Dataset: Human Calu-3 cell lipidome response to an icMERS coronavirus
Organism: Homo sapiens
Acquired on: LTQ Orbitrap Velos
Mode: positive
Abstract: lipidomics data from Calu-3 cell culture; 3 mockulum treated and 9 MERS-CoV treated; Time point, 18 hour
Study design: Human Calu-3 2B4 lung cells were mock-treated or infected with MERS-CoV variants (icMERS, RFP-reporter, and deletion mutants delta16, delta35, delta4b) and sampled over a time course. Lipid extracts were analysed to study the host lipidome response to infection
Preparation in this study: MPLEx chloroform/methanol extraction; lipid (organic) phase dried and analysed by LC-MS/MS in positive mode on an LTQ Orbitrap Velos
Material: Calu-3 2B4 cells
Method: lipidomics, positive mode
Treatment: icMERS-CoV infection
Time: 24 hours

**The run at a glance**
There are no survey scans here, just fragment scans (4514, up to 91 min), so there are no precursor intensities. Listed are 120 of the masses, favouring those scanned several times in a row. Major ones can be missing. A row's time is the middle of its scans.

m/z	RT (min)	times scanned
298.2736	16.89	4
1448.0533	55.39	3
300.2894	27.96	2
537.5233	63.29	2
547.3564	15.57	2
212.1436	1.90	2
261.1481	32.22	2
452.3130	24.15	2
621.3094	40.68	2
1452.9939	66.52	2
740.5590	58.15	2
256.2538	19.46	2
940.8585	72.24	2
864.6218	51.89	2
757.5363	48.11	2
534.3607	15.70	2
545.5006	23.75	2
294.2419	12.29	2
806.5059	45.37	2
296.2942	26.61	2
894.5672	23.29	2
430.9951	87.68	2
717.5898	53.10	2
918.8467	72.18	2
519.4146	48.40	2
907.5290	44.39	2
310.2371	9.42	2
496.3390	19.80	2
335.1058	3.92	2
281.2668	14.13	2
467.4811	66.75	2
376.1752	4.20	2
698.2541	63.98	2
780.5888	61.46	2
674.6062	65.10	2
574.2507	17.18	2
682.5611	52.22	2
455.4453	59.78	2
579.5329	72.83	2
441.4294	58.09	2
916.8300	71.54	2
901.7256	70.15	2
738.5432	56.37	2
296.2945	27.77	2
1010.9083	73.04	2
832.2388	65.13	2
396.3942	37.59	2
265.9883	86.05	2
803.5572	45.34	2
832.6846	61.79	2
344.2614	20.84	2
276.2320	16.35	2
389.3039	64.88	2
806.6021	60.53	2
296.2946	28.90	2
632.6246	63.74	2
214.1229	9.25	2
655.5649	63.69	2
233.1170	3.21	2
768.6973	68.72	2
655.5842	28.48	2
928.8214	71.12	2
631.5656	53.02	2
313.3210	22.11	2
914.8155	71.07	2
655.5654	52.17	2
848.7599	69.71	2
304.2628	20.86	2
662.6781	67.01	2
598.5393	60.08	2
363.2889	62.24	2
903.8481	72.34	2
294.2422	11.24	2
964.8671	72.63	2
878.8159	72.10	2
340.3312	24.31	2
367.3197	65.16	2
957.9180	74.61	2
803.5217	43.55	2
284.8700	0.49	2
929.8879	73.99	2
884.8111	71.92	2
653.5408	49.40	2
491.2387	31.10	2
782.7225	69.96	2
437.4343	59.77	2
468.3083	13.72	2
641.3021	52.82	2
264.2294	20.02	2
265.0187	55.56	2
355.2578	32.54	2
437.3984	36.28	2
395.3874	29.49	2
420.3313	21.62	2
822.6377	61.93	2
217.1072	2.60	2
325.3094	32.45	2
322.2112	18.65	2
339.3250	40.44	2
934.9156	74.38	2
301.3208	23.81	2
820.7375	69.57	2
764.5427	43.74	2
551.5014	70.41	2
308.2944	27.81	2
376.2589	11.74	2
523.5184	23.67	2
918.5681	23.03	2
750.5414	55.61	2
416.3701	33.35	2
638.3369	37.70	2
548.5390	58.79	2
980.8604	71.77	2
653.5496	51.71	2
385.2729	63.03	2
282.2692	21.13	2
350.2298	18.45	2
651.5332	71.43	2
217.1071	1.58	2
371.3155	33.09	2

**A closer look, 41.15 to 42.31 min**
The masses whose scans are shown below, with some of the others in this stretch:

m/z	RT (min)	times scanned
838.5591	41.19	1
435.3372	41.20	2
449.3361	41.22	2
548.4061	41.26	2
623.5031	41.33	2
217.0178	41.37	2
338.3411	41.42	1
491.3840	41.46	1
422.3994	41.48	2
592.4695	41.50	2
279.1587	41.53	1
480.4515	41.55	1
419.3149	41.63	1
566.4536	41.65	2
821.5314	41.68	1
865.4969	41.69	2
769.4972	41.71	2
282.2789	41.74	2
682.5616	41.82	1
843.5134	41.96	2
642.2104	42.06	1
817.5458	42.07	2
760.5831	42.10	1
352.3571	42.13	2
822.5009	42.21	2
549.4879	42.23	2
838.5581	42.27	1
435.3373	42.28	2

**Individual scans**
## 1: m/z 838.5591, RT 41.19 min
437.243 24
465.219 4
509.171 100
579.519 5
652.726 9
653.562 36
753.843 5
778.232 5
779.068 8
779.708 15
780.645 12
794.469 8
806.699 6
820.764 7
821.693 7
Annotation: Best ion formula, uncertain: C46H81NO10P+. Much of the strong signal is not assigned to this ion.

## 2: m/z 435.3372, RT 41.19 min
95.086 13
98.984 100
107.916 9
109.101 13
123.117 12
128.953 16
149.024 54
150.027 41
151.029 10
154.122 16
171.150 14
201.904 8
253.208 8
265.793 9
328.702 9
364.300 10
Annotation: By mass alone: 171.150 C9H19N2O+, 123.117 C9H15+, 109.101 C8H13+, 95.086 C7H11+. Formula: undetermined. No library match.

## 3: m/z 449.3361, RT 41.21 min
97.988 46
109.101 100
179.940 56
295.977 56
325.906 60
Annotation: Best ion formula, uncertain: C26H45N2O4+.

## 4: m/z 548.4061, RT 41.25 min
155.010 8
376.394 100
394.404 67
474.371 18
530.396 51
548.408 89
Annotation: A weak lead: LPE O-24:2, C29H58NO6P, [M+H]+. This scan alone may not settle the call. (p = 0.69).
Peak assignments:
548.408: C29H59NO6P+ (precursor)
530.396: C29H57NO5P+ (H2O lost)
474.371: C26H53NO4P+ (C3H6O2 lost)
394.404: C26H52NO+
376.394: C26H50N+
155.010: C3H8O5P+

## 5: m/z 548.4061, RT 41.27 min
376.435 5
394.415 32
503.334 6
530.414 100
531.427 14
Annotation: Best ion formula, uncertain: C29H59NO6P+. This scan alone may not settle the call. Much of the strong signal is not assigned to this ion.

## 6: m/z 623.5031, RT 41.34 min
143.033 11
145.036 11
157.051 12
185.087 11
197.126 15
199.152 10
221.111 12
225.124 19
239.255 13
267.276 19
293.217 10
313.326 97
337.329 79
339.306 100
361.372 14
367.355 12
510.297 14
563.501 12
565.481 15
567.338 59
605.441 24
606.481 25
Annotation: Ion formula C41H67O4+; adduct and structure open. This scan alone may not settle the call. Much of the strong signal is not assigned to this ion.

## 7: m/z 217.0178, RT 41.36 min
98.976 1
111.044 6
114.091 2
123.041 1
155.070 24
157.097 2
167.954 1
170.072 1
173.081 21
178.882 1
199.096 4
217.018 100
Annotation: By mass alone: 111.044 C6H7O2+. Formula: undetermined. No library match.

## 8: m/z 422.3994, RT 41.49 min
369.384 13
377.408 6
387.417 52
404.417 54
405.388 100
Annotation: Best ion formula, uncertain: C27H52NO2+. This scan alone may not settle the call. Much of the strong signal is not assigned to this ion.

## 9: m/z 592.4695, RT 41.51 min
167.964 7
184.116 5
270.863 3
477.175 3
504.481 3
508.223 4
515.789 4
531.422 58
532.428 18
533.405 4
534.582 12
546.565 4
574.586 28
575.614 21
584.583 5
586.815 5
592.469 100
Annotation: Ion formula C32H67NO6P+; adduct and structure open. This scan alone may not settle the call.

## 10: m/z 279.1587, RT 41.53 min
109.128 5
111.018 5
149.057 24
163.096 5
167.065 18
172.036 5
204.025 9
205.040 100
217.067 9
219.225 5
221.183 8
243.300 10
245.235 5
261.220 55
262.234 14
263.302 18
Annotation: Ion formula C16H23O4+; adduct and structure open. This scan alone may not settle the call. Much of the strong signal is not assigned to this ion.

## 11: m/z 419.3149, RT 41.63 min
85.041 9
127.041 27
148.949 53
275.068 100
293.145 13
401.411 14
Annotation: Ion formula C26H43O4+; adduct and structure open. This scan alone may not settle the call. Much of the strong signal is not assigned to this ion.

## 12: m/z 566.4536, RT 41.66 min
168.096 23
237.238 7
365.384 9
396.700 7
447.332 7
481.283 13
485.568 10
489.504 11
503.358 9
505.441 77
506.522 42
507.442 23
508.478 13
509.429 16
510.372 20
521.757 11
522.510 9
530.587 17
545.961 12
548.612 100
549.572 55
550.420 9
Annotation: Ion formula C30H65NO6P+; adduct and structure open. This scan alone may not settle the call.

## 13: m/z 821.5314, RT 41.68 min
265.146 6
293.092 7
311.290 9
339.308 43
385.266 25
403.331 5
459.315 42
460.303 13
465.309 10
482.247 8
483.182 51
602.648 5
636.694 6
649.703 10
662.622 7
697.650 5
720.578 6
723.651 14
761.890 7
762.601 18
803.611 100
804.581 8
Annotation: Best ion formula, uncertain: C46H78O10P+. This scan alone may not settle the call.

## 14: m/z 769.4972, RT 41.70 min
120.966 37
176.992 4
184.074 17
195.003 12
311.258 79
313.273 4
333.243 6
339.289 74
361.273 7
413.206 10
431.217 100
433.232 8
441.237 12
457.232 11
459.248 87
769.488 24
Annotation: Best ion formula, uncertain: C40H75NaO10P+. (p = 0.69).
Peak assignments:
457.232: C21H39NaO7P+
441.237: C21H39NaO6P+
433.232: C19H39NaO7P+
431.217: C19H37NaO7P+
413.206: C19H35NaO6P+
339.289: C21H39O3+
333.243: C21H33O3+
313.273: C19H37O3+
311.258: C19H35O3+
195.003: C3H9NaO6P+
176.992: C3H7NaO5P+

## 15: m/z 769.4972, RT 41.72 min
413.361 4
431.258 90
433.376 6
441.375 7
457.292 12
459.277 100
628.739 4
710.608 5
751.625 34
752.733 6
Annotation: Best ion formula, uncertain: C40H75NaO10P+. Another ion of the same compound would help confirm this. Much of the strong signal is not assigned to this ion.

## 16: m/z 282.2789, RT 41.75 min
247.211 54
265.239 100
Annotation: Best ion formula, uncertain: C18H36NO+.

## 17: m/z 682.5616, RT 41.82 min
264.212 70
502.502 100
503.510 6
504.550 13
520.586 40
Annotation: Likely inorganic or metal-containing ion. This scan alone may not settle the call. (p = 0.78)

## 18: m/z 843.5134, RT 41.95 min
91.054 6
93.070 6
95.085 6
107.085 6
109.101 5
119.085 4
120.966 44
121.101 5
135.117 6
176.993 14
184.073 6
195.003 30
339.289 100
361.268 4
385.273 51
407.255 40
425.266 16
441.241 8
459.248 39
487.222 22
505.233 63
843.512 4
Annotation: Best ion formula, uncertain: C46H77NaO10P+.
Peak assignments:
843.512: C46H77NaO10P+ (precursor)
487.222: C25H37NaO6P+
385.273: C25H37O3+
339.289: C21H39O3+
195.003: C3H9NaO6P+
176.993: C3H7NaO5P+
135.117: C10H15+
121.101: C9H13+
119.085: C9H11+
109.101: C8H13+
107.085: C8H11+
95.085: C7H11+
93.070: C7H9+
91.054: C7H7+

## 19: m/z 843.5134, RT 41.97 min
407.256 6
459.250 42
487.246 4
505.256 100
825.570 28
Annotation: Best ion formula, uncertain: C46H77NaO10P+.
Peak assignments:
487.246: C24H40O8P+

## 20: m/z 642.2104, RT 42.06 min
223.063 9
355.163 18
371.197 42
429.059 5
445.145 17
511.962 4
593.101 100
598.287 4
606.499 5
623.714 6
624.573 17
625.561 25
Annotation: Likely siloxane background ion. This scan alone may not settle the call. (p = 0.93)

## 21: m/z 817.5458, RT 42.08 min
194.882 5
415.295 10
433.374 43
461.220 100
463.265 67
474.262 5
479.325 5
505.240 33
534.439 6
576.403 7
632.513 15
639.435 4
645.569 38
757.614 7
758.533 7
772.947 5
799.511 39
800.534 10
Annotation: Best ion formula, uncertain: C48H73N4O7+. Another ion of the same compound would help confirm this. (p = 0.73).
Peak assignments:
799.511: C48H69N3O7+•
639.435: C38H59N2O6+
632.513: C41H66N3O2+
433.374: C22H49N4O4+
415.295: C25H39N2O3+

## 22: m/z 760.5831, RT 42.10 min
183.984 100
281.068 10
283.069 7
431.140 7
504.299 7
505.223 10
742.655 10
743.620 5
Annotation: Ion formula C42H83NO8P+; adduct and structure open. This scan alone may not settle the call. Much of the strong signal is not assigned to this ion.

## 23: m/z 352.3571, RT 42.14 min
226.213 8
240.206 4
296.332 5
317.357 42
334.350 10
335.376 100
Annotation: Ion formula C23H46NO+; adduct and structure open. This scan alone may not settle the call. Much of the strong signal is not assigned to this ion.

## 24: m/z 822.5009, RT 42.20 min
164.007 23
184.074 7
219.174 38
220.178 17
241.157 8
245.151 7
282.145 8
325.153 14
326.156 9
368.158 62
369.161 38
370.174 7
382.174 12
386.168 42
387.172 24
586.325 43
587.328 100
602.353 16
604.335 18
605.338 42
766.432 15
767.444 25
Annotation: Ion C48H69N3NaO7+, likely [M+Na]+ of C48H69N3O7; structure open. This scan alone may not settle the call. (p = 0.83).
Peak assignments:
767.444: C44H62N3NaO7+•
604.335: C33H47N3NaO6+
386.168: C18H25N3NaO5+
382.174: C19H25N3NaO4+
370.174: C18H25N3NaO4+
368.158: C18H23N3NaO4+
326.156: C14H25NNaO6+
325.153: C17H22N2NaO3+
245.151: C14H22NaO2+
219.174: C15H23O+
164.007: C4H3N3NaO3+
Chance of each structure for C48H69N3O7 [M+Na]+:
CC(C)(C)c1cc(Cn2c(=O)n(Cc3cc(C(C)(C)C)c(O)c(C(C)(C)C)c3)c(=O)n(Cc3cc(C(C)(C)C)c(O)c(C(C)(C)CO)c3)c2=O)cc(C(C)(C)C)c1O (in silico) 5%
CC(C)(C)c1cc(Cn2c(=O)n(Cc3cc(C(C)(C)C)c(O)c(C(C)(C)C)c3)c(=O)n(C(O)c3cc(C(C)(C)C)c(O)c(C(C)(C)C)c3)c2=O)cc(C(C)(C)C)c1O (in silico) 3%
CC(C)(C)c1cc(Cn2c(=O)n(Cc3cc(C(C)(C)C)c(O)c(C(C)(C)C)c3)c(=O)n(Cc3cc(C(C)(C)C)c(O)c(C(C)(C)C)c3O)c2=O)cc(C(C)(C)C)c1O (in silico) 3%
other 89%

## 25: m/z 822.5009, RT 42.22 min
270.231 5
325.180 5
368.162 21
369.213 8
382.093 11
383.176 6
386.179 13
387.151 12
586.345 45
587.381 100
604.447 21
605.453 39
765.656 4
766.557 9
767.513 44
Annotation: Ion C48H69N3NaO7+, likely [M+Na]+ of C48H69N3O7; structure open. This scan alone may not settle the call. (p = 0.83).
Peak assignments:
587.381: C35H52N2NaO4+
586.345: C30H49N3NaO7+
387.151: C27H19N2O+
386.179: C28H22N2+•
325.180: C21H25O3+
Chance of each structure for C48H69N3O7 [M+Na]+:
CC(C)(C)c1cc(Cn2c(=O)n(Cc3cc(C(C)(C)C)c(O)c(C(C)(C)C)c3)c(=O)n(Cc3cc(C(C)(C)C)c(O)c(C(C)(C)CO)c3)c2=O)cc(C(C)(C)C)c1O (in silico) 5%
CC(C)(C)c1cc(Cn2c(=O)n(Cc3cc(C(C)(C)C)c(O)c(C(C)(C)C)c3)c(=O)n(C(O)c3cc(C(C)(C)C)c(O)c(C(C)(C)C)c3)c2=O)cc(C(C)(C)C)c1O (in silico) 3%
CC(C)(C)c1cc(Cn2c(=O)n(Cc3cc(C(C)(C)C)c(O)c(C(C)(C)C)c3)c(=O)n(Cc3cc(C(C)(C)C)c(O)c(C(C)(C)C)c3O)c2=O)cc(C(C)(C)C)c1O (in silico) 3%
other 89%

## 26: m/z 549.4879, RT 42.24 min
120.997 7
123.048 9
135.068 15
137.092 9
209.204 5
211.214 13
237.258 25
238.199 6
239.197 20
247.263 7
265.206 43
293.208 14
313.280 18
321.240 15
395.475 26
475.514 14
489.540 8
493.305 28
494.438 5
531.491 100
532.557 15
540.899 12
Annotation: Ion formula C35H65O4+; adduct and structure open. This scan alone may not settle the call.

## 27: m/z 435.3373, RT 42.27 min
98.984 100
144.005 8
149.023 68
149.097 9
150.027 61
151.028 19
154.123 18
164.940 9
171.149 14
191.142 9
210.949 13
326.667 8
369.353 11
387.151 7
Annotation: By mass alone: 154.123 C9H16NO+, 149.097 C10H13O+. Formula: undetermined. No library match.

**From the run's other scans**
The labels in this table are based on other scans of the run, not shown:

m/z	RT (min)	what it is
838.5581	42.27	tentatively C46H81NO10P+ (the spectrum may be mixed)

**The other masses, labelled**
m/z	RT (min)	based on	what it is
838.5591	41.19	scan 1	tentatively C46H81NO10P+ (the spectrum may be mixed)
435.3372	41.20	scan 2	no label
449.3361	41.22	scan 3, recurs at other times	tentatively C26H45N2O4+ (perhaps background, or a peak's tail)
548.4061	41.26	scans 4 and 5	tentatively LPE O-24:2, C29H58NO6P [M+H]+
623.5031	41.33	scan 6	probably C41H67O4+ (the spectrum may be mixed)
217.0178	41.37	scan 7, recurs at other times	no label (perhaps background, or a peak's tail)
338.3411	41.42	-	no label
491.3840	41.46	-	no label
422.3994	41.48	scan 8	tentatively C27H52NO2+ (the spectrum may be mixed)
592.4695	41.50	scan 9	probably C32H67NO6P+
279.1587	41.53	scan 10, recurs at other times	probably C16H23O4+ (the spectrum may be mixed) (perhaps background, or a peak's tail)
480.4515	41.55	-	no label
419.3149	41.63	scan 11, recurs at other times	probably C26H43O4+ (the spectrum may be mixed) (perhaps background, or a peak's tail)
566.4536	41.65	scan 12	probably C30H65NO6P+
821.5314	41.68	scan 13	tentatively C46H78O10P+
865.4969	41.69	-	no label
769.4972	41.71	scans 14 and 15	tentatively C40H75NaO10P+
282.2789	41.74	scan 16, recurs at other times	tentatively C18H36NO+ (perhaps background, or a peak's tail)
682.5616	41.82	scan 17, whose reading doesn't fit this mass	no label
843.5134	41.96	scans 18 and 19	tentatively C46H77NaO10P+
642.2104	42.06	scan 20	probably a siloxane background ion
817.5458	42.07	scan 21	tentatively C48H73N4O7+
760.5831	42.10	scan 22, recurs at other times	probably C42H83NO8P+ (the spectrum may be mixed) (perhaps background, or a peak's tail)
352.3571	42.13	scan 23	probably C23H46NO+ (the spectrum may be mixed)
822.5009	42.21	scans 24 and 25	probably C48H69N3O7 [M+Na]+
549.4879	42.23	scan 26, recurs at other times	probably C35H65O4+ (perhaps background, or a peak's tail)
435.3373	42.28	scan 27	no label